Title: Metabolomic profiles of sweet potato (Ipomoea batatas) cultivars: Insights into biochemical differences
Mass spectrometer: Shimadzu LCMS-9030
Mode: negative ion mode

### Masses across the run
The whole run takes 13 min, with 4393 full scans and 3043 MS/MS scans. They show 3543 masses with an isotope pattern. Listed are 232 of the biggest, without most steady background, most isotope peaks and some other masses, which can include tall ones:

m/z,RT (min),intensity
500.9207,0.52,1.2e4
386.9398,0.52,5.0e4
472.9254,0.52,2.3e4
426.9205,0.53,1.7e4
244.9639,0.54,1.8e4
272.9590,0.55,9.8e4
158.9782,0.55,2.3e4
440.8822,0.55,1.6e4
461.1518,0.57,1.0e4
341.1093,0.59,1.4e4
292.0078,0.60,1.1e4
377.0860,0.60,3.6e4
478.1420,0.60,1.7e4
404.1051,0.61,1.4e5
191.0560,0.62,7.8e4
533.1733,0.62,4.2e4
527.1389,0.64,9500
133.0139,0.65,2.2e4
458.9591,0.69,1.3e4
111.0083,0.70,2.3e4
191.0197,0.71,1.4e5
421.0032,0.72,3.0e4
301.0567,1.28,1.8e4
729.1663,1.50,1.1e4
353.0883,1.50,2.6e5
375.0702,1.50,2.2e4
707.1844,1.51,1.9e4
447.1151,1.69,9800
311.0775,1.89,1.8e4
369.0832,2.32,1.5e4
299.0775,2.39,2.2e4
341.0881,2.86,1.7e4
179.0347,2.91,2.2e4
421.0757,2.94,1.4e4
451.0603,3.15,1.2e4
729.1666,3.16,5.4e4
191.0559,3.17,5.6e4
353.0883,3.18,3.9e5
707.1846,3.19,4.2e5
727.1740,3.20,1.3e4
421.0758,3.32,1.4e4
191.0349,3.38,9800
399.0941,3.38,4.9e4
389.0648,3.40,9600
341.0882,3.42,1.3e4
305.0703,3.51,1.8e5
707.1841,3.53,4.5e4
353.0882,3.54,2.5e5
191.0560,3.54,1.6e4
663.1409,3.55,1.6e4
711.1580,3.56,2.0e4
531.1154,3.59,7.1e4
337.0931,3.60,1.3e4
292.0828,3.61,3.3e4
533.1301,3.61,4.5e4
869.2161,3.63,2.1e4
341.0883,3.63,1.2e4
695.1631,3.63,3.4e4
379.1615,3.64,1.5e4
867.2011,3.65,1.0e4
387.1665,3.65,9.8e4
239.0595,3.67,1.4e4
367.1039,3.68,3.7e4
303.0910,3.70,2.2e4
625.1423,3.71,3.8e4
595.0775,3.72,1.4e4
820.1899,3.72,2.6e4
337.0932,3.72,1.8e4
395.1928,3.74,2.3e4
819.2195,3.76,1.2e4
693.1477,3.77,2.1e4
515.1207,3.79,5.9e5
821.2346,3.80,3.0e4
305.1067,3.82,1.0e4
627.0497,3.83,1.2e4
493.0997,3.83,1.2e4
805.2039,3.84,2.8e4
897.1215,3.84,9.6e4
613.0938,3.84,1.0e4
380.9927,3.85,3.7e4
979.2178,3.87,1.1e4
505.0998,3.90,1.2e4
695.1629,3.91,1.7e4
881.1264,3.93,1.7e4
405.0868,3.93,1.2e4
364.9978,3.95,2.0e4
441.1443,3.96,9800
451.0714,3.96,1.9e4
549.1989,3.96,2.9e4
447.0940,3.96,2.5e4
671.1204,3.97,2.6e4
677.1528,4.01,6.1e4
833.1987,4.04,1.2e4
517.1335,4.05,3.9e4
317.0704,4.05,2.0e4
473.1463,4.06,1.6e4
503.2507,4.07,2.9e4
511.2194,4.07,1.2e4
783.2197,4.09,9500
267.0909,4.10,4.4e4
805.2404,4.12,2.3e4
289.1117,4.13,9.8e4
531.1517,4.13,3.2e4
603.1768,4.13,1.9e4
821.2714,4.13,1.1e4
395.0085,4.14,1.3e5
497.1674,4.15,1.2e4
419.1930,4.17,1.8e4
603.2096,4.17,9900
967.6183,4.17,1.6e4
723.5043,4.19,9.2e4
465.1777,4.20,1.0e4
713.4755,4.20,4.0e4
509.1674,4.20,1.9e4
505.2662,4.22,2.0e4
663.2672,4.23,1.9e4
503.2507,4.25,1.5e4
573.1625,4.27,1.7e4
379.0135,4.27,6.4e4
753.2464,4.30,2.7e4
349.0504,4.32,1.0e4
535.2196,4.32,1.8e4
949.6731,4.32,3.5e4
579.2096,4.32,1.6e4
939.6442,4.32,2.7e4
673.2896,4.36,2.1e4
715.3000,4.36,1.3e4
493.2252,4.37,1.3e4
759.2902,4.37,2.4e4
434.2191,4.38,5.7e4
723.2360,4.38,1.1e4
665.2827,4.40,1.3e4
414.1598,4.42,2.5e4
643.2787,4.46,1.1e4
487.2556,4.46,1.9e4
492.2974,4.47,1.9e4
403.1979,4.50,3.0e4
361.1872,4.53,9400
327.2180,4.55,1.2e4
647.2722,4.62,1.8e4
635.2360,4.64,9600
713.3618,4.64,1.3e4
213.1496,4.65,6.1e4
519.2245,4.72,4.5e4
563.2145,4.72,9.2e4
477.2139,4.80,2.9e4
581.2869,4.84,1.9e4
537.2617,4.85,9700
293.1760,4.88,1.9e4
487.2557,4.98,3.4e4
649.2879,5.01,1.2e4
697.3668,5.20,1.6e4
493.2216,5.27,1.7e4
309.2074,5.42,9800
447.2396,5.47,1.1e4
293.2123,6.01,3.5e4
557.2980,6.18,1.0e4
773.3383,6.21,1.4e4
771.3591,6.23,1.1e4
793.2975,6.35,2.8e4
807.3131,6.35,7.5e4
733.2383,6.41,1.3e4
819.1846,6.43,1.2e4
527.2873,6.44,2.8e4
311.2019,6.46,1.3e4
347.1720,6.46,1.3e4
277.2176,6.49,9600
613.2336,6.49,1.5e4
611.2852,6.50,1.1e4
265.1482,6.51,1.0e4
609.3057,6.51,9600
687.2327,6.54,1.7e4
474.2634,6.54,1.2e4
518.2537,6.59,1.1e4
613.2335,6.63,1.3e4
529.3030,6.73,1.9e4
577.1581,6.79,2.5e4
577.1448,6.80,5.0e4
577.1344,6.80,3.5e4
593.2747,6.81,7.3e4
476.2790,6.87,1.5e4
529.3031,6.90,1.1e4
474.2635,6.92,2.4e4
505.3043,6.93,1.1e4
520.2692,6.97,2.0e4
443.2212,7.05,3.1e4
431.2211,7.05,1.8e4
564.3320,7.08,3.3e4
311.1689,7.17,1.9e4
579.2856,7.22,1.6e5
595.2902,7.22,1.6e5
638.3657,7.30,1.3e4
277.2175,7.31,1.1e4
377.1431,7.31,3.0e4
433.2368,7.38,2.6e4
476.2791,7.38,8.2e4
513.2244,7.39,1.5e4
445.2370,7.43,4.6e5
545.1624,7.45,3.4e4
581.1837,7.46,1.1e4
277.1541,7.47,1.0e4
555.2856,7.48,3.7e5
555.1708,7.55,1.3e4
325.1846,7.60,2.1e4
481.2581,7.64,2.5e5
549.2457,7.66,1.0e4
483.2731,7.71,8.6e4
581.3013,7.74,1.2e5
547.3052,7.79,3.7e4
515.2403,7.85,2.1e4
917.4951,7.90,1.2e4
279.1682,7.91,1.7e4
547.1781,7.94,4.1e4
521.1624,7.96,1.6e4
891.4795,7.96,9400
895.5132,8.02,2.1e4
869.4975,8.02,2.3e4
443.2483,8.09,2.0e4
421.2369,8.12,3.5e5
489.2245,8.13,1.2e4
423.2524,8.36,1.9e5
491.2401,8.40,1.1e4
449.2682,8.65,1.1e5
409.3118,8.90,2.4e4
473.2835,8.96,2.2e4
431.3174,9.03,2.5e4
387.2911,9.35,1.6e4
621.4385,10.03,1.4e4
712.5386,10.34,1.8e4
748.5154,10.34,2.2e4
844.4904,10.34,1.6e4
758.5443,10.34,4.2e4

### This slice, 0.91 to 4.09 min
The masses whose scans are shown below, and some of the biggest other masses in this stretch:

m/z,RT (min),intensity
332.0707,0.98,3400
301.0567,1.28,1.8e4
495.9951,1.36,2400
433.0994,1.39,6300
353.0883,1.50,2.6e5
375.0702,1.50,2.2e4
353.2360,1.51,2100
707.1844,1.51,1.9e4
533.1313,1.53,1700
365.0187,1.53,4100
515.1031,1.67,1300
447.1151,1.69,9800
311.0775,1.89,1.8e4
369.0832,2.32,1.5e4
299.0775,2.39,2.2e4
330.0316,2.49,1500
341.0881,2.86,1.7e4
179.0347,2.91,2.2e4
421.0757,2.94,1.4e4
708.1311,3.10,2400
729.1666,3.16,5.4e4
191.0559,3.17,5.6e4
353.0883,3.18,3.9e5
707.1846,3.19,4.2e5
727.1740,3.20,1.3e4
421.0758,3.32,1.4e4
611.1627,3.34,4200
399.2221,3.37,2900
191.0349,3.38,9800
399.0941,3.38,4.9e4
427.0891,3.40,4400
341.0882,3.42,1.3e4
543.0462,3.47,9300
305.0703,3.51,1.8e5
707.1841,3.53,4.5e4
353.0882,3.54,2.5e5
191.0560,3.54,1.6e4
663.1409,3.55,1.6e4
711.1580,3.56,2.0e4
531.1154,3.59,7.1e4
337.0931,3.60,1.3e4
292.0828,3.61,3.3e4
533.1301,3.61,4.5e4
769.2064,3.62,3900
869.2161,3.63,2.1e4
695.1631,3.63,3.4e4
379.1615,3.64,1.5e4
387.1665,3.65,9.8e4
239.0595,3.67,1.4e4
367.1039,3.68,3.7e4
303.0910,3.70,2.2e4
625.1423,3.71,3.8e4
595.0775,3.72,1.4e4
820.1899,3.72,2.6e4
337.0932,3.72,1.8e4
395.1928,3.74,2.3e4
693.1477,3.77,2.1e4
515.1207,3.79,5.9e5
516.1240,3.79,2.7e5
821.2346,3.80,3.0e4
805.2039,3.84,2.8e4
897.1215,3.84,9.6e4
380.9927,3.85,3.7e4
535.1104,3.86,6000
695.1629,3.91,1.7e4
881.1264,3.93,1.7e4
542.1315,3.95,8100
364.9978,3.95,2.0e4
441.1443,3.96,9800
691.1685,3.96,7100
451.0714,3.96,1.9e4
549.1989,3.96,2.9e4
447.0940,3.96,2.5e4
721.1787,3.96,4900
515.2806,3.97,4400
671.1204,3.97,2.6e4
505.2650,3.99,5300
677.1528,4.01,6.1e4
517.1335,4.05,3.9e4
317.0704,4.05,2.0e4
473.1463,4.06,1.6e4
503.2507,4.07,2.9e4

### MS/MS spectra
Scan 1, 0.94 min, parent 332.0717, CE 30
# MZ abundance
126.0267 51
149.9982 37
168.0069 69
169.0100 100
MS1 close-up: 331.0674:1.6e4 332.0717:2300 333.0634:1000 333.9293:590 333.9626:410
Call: The ion is C13H15O10-. What was isolated is the M+1 isotope of that ion.

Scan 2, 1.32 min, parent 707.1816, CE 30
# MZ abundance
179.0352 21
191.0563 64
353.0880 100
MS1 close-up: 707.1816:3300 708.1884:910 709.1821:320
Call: The ion is C32H35O18-.
Peaks: 179.0352: C9H7O4-; 191.0563: C7H11O6-; 353.0880: C16H17O9-

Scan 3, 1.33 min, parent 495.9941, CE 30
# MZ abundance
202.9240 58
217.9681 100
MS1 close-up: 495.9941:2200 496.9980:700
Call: Reads as inorganic or metal-containing ion. This scan alone may not settle the call.

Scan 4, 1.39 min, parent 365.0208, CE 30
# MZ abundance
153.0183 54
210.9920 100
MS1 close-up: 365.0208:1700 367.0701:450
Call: The ion is C12H13O11S-.
Peaks: 153.0183: C7H5O4-; 210.9920: C5H7O7S-

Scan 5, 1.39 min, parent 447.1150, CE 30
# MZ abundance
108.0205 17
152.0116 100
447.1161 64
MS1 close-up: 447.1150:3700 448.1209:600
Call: C18H23O13-; most likely C18H24O13 as [M-H]-. No structure assigned.
Possible structures for C18H24O13 [M-H]- (probability): O=C(O)c1cc(OC2OC(CO)C(O)C(O)C2OC2OCC(O)(CO)C2O)ccc1O: 0.22; none of these: 0.78
Peaks: 108.0205: C6H4O2-•; 152.0116: C7H4O4-•; 447.1161: C18H23O13- precursor

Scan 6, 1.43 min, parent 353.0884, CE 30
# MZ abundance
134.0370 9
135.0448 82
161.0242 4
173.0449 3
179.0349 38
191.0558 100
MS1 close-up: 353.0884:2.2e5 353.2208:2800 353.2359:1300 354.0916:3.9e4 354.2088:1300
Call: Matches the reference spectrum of Chlorogenic Acid. Formula C16H18O9, ion [M-H]-, structure O=C(C=Cc1ccc(O)c(O)c1)OC1CC(O)(C(=O)O)CC(O)C1O.
Peaks: 135.0448: C8H7O2- (piece *C=Cc1ccc(O)c(O)c1); 161.0242: C9H5O3- (piece *C(=O)C=Cc1ccc(O)c(O)c1); 173.0449: C7H9O5- (piece *C1CC(O)(C(=O)O)CC(O)C1O); 179.0349: C9H7O4- caffeate; 191.0558: C7H11O6- quinate

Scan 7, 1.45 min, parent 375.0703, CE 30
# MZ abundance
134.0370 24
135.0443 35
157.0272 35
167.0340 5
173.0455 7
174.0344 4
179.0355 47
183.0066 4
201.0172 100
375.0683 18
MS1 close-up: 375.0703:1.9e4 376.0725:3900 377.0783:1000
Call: Elutes with scan 6, and together they fit one molecule, C16H18O9, as [M-H]- there and [M+Na-2H]- here. [M+Na-2H]- of C16H18O9, probably Chlorogenic Acid, O=C(C=Cc1ccc(O)c(O)c1)OC1CC(O)(C(=O)O)CC(O)C1O. Likely class: Cinnamic acids and derivatives. This ion alone may not settle the call.
Peaks: 134.0370: C8H6O2-•; 135.0443: C8H7O2- (piece *C=Cc1ccc(O)c(O)c1); 157.0272: C8H6NaO2-; 167.0340: C8H7O4-; 173.0455: C7H9O5- (piece *C1CC(O)(C(=O)O)CC(O)C1O); 179.0355: C9H7O4- caffeate; 201.0172: C9H6NaO4-; 375.0683: C16H16NaO9- precursor

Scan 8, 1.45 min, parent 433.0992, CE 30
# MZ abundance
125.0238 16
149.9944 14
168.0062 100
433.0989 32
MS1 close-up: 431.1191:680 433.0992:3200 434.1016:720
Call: Tentative composition C17H21O13-.
Peaks: 125.0238: C6H5O3-; 168.0062: C7H4O5-•; 433.0989: C17H21O13- precursor

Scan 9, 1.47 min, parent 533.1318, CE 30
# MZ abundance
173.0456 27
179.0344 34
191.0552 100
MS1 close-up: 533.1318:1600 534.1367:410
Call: C25H25O13-; most likely C25H26O13 as [M-H]-. No structure assigned. Likely class: Organooxygen compounds.
Peaks: 173.0456: C7H9O5-; 179.0344: C9H7O4-; 191.0552: C7H11O6-

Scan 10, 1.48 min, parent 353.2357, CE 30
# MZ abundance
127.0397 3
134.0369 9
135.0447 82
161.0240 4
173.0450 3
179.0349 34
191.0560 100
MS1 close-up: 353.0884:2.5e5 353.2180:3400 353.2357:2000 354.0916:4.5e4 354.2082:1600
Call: The ion is C20H33O5-. The spectrum may be mixed.
Possible structures for C20H34O5 [M-H]- (probability): CC1CCC2(CO)C(C(=O)O)=CCCC2C1(C)CCC(CO)CCO: 0.16; none of these: 0.84
Peaks: 135.0447: C8H7O2-; 179.0349: C9H7O4-

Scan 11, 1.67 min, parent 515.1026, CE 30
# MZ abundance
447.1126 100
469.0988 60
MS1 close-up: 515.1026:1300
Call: This mass peaks at the same time as that of scan 5, and together they fit one molecule, C18H24O13, as [M-H]- there and [M-H+HCOONa]- here. That would make the ion C19H24NaO15-.

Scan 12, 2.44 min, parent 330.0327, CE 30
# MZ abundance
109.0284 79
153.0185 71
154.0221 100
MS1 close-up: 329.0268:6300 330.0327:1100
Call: Tentative composition C12H13ClN3O4S-.
Possible structures for C12H13N3O4S [M+Cl]- (probability): Acetyl-sulfamethoxazole, CC(=O)Nc1ccc(S(=O)(=O)Nc2cc(C)on2)cc1: 0.41; none of these: 0.59
Peaks: 153.0185: C7H5O4-

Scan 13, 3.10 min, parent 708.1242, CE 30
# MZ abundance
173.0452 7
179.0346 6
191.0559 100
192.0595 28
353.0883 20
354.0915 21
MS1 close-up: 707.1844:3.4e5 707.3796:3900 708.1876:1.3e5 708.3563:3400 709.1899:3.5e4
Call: Tentative composition C30H30NO17S-. The spectrum may be mixed.
Peaks: 173.0452: C7H9O5-; 179.0346: C9H7O4-; 191.0559: C7H11O6-; 353.0883: C16H17O9-

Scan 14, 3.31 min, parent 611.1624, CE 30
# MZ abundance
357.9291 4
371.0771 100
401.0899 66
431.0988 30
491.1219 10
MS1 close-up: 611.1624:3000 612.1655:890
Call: C27H31O16-; most likely C27H32O16 as [M-H]-. No structure assigned.
Possible structures for C27H32O16 [M-H]- (probability): Hydroxysafflor Yellow A, O=C1C(=C(O)C=Cc2ccc(O)cc2)C(O)=C(C2OC(CO)C(O)C(O)C2O)C(=O)C1(O)C1OC(CO)C(O)C(O)C1O: 0.05; O=C(CC(=O)c1c(O)c(C2OC(CO)C(O)C(O)C2O)c(O)c(C2OC(CO)C(O)C(O)C2O)c1O)c1ccc(O)cc1: 0.04; O=C1CC(O)(c2ccc(O)cc2)Oc2c1c(O)c(C1OC(CO)C(O)C(O)C1O)c(O)c2C1OC(CO)C(O)C(O)C1O: 0.04; O=C1CC(c2ccc(O)c(O)c2)Oc2c1c(O)c(C1OC(CO)C(O)C(O)C1O)c(O)c2C1OC(CO)C(O)C(O)C1O (in silico): 0.03; none of these: 0.84
Peaks: 371.0771: C19H15O8-; 431.0988: C21H19O10-

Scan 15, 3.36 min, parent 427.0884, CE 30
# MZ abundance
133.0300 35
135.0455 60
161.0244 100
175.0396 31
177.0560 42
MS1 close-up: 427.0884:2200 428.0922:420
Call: C18H19O12-; most likely C18H20O12 as [M-H]-. No structure assigned.
Possible structures for C18H20O12 [M-H]- (probability): O=C(O)CC(=O)OCC1OC(OC(=O)C=Cc2ccc(O)c(O)c2)C(O)C(O)C1O (in silico): 0.15; none of these: 0.85
Peaks: 133.0300: C8H5O2-; 135.0455: C8H7O2-; 161.0244: C9H5O3-; 175.0396: C10H7O3-; 177.0560: C10H9O3-

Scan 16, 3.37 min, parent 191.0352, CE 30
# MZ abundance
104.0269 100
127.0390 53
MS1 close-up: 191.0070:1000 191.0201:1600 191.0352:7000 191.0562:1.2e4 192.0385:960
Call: Tentative composition C10H7O4-. May be an in-source fragment. The spectrum may be mixed.
Peaks: 104.0269: C7H4O-•

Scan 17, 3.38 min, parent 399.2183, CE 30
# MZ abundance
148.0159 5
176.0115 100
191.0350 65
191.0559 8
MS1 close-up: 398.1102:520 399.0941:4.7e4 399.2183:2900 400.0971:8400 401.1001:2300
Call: Tentative composition C24H31O5-. The spectrum may be mixed.
Peaks: 191.0350: C10H7O4-

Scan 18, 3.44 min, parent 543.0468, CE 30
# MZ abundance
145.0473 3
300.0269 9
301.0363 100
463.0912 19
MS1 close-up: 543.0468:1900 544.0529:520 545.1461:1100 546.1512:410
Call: C21H19O15S-; most likely C21H20O15S as [M-H]-. No structure assigned. Likely class: Flavonoids.
Peaks: 301.0363: C15H9O7-

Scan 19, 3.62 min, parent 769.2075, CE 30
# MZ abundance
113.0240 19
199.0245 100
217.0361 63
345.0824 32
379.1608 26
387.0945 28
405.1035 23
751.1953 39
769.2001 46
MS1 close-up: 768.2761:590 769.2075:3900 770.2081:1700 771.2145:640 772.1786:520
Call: Neutral losses: H2O to 751.1953. Small ions: 113.0240 C5H5O3-. Often a marker: 113.0240 (hexuronic acid or hexose fragment); isomers are possible.

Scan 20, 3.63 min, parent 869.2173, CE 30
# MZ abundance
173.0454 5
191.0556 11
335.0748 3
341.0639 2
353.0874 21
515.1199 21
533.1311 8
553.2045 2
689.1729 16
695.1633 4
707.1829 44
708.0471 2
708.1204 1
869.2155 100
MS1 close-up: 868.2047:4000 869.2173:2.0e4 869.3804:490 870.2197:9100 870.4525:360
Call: The ion is C41H41O21-.
Peaks: 173.0454: C7H9O5-; 191.0556: C7H11O6-; 353.0874: C16H17O9-; 515.1199: C25H23O12-; 533.1311: C25H25O13-; 689.1729: C32H33O17-; 695.1633: C34H31O16-; 707.1829: C32H35O18-; 869.2155: C41H41O21- precursor

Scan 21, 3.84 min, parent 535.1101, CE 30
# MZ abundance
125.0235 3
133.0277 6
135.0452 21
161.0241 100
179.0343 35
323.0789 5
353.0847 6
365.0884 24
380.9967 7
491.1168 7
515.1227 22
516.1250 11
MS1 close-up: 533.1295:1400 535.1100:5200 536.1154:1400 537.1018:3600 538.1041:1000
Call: C24H23O14-; most likely C24H24O14 as [M-H]-. No structure assigned. Likely class: Cinnamic acids and derivatives.
Peaks: 135.0452: C8H7O2-; 161.0241: C9H5O3-; 179.0343: C9H7O4-; 365.0884: C17H17O9-; 491.1168: C23H23O12- (CO2 lost)

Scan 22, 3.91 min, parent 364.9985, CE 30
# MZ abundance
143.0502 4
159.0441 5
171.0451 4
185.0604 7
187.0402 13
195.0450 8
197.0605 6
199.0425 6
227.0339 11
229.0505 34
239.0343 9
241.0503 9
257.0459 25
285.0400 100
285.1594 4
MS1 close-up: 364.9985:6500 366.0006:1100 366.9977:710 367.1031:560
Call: C15H9O9S-; most likely C15H10O9S as [M-H]-. No structure assigned. Likely class: Flavonoids.
Possible structures for C15H10O9S [M-H]- (probability): Kaempferol 3-O-sulfate, O=c1c(OS(=O)(=O)O)c(-c2ccc(O)cc2)oc2cc(O)cc(O)c12: 0.18; O=c1c(O)c(-c2ccc(O)cc2)oc2cc(O)cc(OS(=O)(=O)O)c12 (in silico): 0.03; none of these: 0.79
Peaks: 171.0451: C11H7O2-; 185.0604: C12H9O2-; 187.0402: C11H7O3-; 195.0450: C13H7O2-; 197.0605: C13H9O2-; 227.0339: C13H7O4-; 229.0505: C13H9O4-; 241.0503: C14H9O4-; 257.0459: C14H9O5-; 285.0400: C15H9O6- (SO3 lost)

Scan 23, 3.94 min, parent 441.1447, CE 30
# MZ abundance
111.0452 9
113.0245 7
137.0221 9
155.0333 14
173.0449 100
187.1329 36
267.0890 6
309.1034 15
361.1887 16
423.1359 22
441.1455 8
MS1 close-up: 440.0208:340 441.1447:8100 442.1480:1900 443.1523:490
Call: Small ions: 113.0245 C5H5O3-, 111.0452 C6H7O2-.

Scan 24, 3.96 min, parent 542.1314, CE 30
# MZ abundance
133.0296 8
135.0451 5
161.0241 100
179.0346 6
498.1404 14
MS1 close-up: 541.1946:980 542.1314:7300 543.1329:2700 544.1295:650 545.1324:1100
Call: C26H24NO12-; most likely C26H25NO12 as [M-H]-. No structure assigned. Likely class: Organooxygen compounds.
Possible structures for C26H25NO12 [M-H]- (probability): N#CC(OC1OC(COC(=O)CC(=O)O)C(O)C(O)C1OC(=O)C=Cc1ccc(O)c(O)c1)c1ccccc1 (in silico): 0.11; N#CC(OC1OC(COC(=O)CC(=O)O)C(O)C(OC(=O)C=Cc2ccc(O)c(O)c2)C1O)c1ccccc1 (in silico): 0.08; none of these: 0.81
Peaks: 133.0296: C8H5O2-; 135.0451: C8H7O2-; 161.0241: C9H5O3-; 179.0346: C9H7O4-; 498.1404: C25H24NO10- (CO2 lost)

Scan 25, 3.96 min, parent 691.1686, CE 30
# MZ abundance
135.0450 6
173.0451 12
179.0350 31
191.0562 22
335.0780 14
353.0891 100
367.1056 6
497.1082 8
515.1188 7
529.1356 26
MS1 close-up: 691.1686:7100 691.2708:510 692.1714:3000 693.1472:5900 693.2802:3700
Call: C35H31O15-; most likely C35H32O15 as [M-H]-. No structure assigned. Likely class: Organooxygen compounds.
Possible structures for C35H32O15 [M-H]- (probability): COc1cc(C=CC(=O)OC2C(OC(=O)C=Cc3ccc(O)c(O)c3)CC(O)(C(=O)O)CC2OC(=O)C=Cc2ccc(O)c(O)c2)ccc1O: 0.21; COC(=O)C1(O)CC(OC(=O)C=Cc2ccc(O)c(O)c2)C(OC(=O)C=Cc2ccc(O)c(O)c2)C(OC(=O)C=Cc2ccc(O)c(O)c2)C1: 0.06; COc1cc(C=CC(=O)OC2CC(O)(C(=O)O)CC(OC(=O)C=Cc3ccc(O)c(O)c3)C2OC(=O)C=Cc2ccc(O)c(O)c2)ccc1O (in silico): 0.06; none of these: 0.67
Peaks: 135.0450: C8H7O2-; 173.0451: C7H9O5-; 179.0350: C9H7O4-; 191.0562: C7H11O6-; 335.0780: C16H15O8-; 497.1082: C25H21O11-; 515.1188: C25H23O12-; 529.1356: C26H25O12-

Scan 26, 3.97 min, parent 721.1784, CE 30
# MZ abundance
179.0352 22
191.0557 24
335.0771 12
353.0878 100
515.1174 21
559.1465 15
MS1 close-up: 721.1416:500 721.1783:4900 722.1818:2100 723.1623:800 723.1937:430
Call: C36H33O16-; most likely C36H34O16 as [M-H]-. No structure assigned.
Peaks: 179.0352: C9H7O4-; 191.0557: C7H11O6-; 335.0771: C16H15O8-; 353.0878: C16H17O9-; 515.1174: C25H23O12-; 559.1465: C27H27O13-

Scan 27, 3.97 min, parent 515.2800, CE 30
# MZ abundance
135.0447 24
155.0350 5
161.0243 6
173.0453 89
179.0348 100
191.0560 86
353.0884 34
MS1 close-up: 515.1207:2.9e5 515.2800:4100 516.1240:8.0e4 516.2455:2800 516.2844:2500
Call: Small ions: 155.0350 C7H7O4-. The spectrum may be mixed.

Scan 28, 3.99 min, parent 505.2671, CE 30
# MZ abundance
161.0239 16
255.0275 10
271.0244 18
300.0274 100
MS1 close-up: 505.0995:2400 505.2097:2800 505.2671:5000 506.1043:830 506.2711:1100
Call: Tentative composition C24H41O11-. This scan alone may not settle the call. Some main peaks are unassigned, so the spectrum may be mixed. The spectrum may be mixed.

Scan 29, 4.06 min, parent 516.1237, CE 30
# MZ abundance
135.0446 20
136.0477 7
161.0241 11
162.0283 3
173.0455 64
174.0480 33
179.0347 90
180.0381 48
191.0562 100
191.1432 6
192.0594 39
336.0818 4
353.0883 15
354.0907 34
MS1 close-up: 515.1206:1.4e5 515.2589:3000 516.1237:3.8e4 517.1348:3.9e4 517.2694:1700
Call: [M-H]- of C25H24O12, probably 3,4-di-O-caffeoylquinic acid, O=C(C=Cc1ccc(O)c(O)c1)OC1CC(O)(C(=O)O)CC(O)C1OC(=O)C=Cc1ccc(O)c(O)c1. Likely class: Organooxygen compounds. What was isolated is the M+1 isotope of that ion.

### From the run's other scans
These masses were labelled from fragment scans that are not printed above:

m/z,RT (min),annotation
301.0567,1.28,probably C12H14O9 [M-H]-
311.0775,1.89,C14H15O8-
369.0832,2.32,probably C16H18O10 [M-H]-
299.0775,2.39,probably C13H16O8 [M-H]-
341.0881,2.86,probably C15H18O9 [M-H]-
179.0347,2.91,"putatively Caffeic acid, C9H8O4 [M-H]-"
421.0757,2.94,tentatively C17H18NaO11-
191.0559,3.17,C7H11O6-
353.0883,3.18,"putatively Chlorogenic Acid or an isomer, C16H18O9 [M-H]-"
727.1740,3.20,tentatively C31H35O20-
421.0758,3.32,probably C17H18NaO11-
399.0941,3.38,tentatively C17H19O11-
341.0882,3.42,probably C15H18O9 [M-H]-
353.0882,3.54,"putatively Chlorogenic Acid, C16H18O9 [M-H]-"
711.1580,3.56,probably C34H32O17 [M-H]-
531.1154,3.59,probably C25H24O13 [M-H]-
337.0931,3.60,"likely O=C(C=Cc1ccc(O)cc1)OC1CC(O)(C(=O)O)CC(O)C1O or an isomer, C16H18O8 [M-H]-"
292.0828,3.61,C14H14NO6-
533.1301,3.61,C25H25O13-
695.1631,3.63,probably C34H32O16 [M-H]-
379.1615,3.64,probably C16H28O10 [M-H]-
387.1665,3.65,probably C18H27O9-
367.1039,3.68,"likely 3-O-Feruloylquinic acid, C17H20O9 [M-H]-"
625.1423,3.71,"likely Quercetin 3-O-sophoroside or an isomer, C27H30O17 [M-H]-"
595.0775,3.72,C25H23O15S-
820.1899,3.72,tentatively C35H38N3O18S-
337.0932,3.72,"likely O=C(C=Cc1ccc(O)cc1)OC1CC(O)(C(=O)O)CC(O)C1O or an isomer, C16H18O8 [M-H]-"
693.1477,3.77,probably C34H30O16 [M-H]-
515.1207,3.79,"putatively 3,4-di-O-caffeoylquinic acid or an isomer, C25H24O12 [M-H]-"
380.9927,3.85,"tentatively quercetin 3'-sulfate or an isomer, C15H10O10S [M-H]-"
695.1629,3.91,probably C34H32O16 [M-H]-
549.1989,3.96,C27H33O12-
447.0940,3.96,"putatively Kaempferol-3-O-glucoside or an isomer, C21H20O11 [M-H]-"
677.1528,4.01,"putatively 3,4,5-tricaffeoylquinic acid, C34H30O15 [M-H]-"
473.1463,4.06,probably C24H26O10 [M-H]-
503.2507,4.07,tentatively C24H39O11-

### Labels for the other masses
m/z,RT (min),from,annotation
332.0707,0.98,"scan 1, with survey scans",probably an isotope peak of 331.0674
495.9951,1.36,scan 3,probably an inorganic or metal-containing ion
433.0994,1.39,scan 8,tentatively C17H21O13-
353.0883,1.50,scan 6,"putatively Chlorogenic Acid, C16H18O9 [M-H]-"
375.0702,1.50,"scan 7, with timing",probably [M+Na-2H]- of the molecule that gives 353.0883 (putatively Chlorogenic Acid)
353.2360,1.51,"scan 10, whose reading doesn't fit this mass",unassigned
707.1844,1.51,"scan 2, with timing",probably [2M-H]- of the molecule that gives 353.0883 (putatively Chlorogenic Acid)
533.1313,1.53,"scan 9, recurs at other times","probably C25H26O13 [M-H]- (perhaps background, or a peak's tail)"
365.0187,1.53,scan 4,C12H13O11S-
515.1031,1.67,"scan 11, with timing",probably [M-H+HCOONa]- of the molecule that gives 447.1151 (C18H24O13)
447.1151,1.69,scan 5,probably C18H24O13 [M-H]-
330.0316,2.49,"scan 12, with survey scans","probably an isotope peak of 329.0287, and not the ion that its scan alone suggests"
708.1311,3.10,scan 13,tentatively C30H30NO17S- (the spectrum may be mixed)
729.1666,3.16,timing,probably [2M+Na-2H]- of the molecule that gives 353.0883 (putatively Chlorogenic Acid or an isomer)
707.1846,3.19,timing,probably [2M-H]- of the molecule that gives 353.0883 (putatively Chlorogenic Acid or an isomer)
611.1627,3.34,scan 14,probably C27H32O16 [M-H]-
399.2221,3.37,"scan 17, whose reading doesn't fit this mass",unassigned
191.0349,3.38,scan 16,tentatively C10H7O4- (the spectrum may be mixed)
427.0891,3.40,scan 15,probably C18H20O12 [M-H]-
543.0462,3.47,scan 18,probably C21H20O15S [M-H]-
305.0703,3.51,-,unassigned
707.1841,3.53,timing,probably [2M-H]- of the molecule that gives 353.0882 (putatively Chlorogenic Acid)
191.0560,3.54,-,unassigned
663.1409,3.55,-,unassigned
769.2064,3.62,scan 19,unassigned
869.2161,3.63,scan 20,C41H41O21-
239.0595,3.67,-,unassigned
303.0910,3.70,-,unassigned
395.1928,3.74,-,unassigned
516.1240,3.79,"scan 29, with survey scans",probably an isotope peak of 515.1207
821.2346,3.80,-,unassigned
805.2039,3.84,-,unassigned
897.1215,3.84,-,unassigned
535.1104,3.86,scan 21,probably C24H24O14 [M-H]-
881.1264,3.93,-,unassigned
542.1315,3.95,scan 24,probably C26H25NO12 [M-H]-
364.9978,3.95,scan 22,probably C15H10O9S [M-H]-
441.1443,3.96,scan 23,unassigned
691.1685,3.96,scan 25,probably C35H32O15 [M-H]-
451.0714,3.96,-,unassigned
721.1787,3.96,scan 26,probably C36H34O16 [M-H]-
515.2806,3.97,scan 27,unassigned
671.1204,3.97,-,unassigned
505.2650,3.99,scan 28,tentatively C24H41O11- (the spectrum may be mixed)
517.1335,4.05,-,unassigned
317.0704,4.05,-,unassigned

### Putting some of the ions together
- At 1.50 min, 3 masses probably come from one molecule, putatively Chlorogenic Acid (C16H18O9): 353.0883 [M-H]-, 375.0702 [M+Na-2H]- and 707.1844 [2M-H]-.
- At 1.69 min, 2 masses probably come from one molecule, C18H24O13: 447.1151 [M-H]- and 515.1031 [M-H+HCOONa]-.
- At 3.18 min, 3 masses probably come from one molecule, putatively Chlorogenic Acid or an isomer (C16H18O9): 353.0883 [M-H]-, 707.1846 [2M-H]- and 729.1666 [2M+Na-2H]-.
- At 3.54 min, 2 masses probably come from one molecule, putatively Chlorogenic Acid (C16H18O9): 353.0882 [M-H]- and 707.1841 [2M-H]-.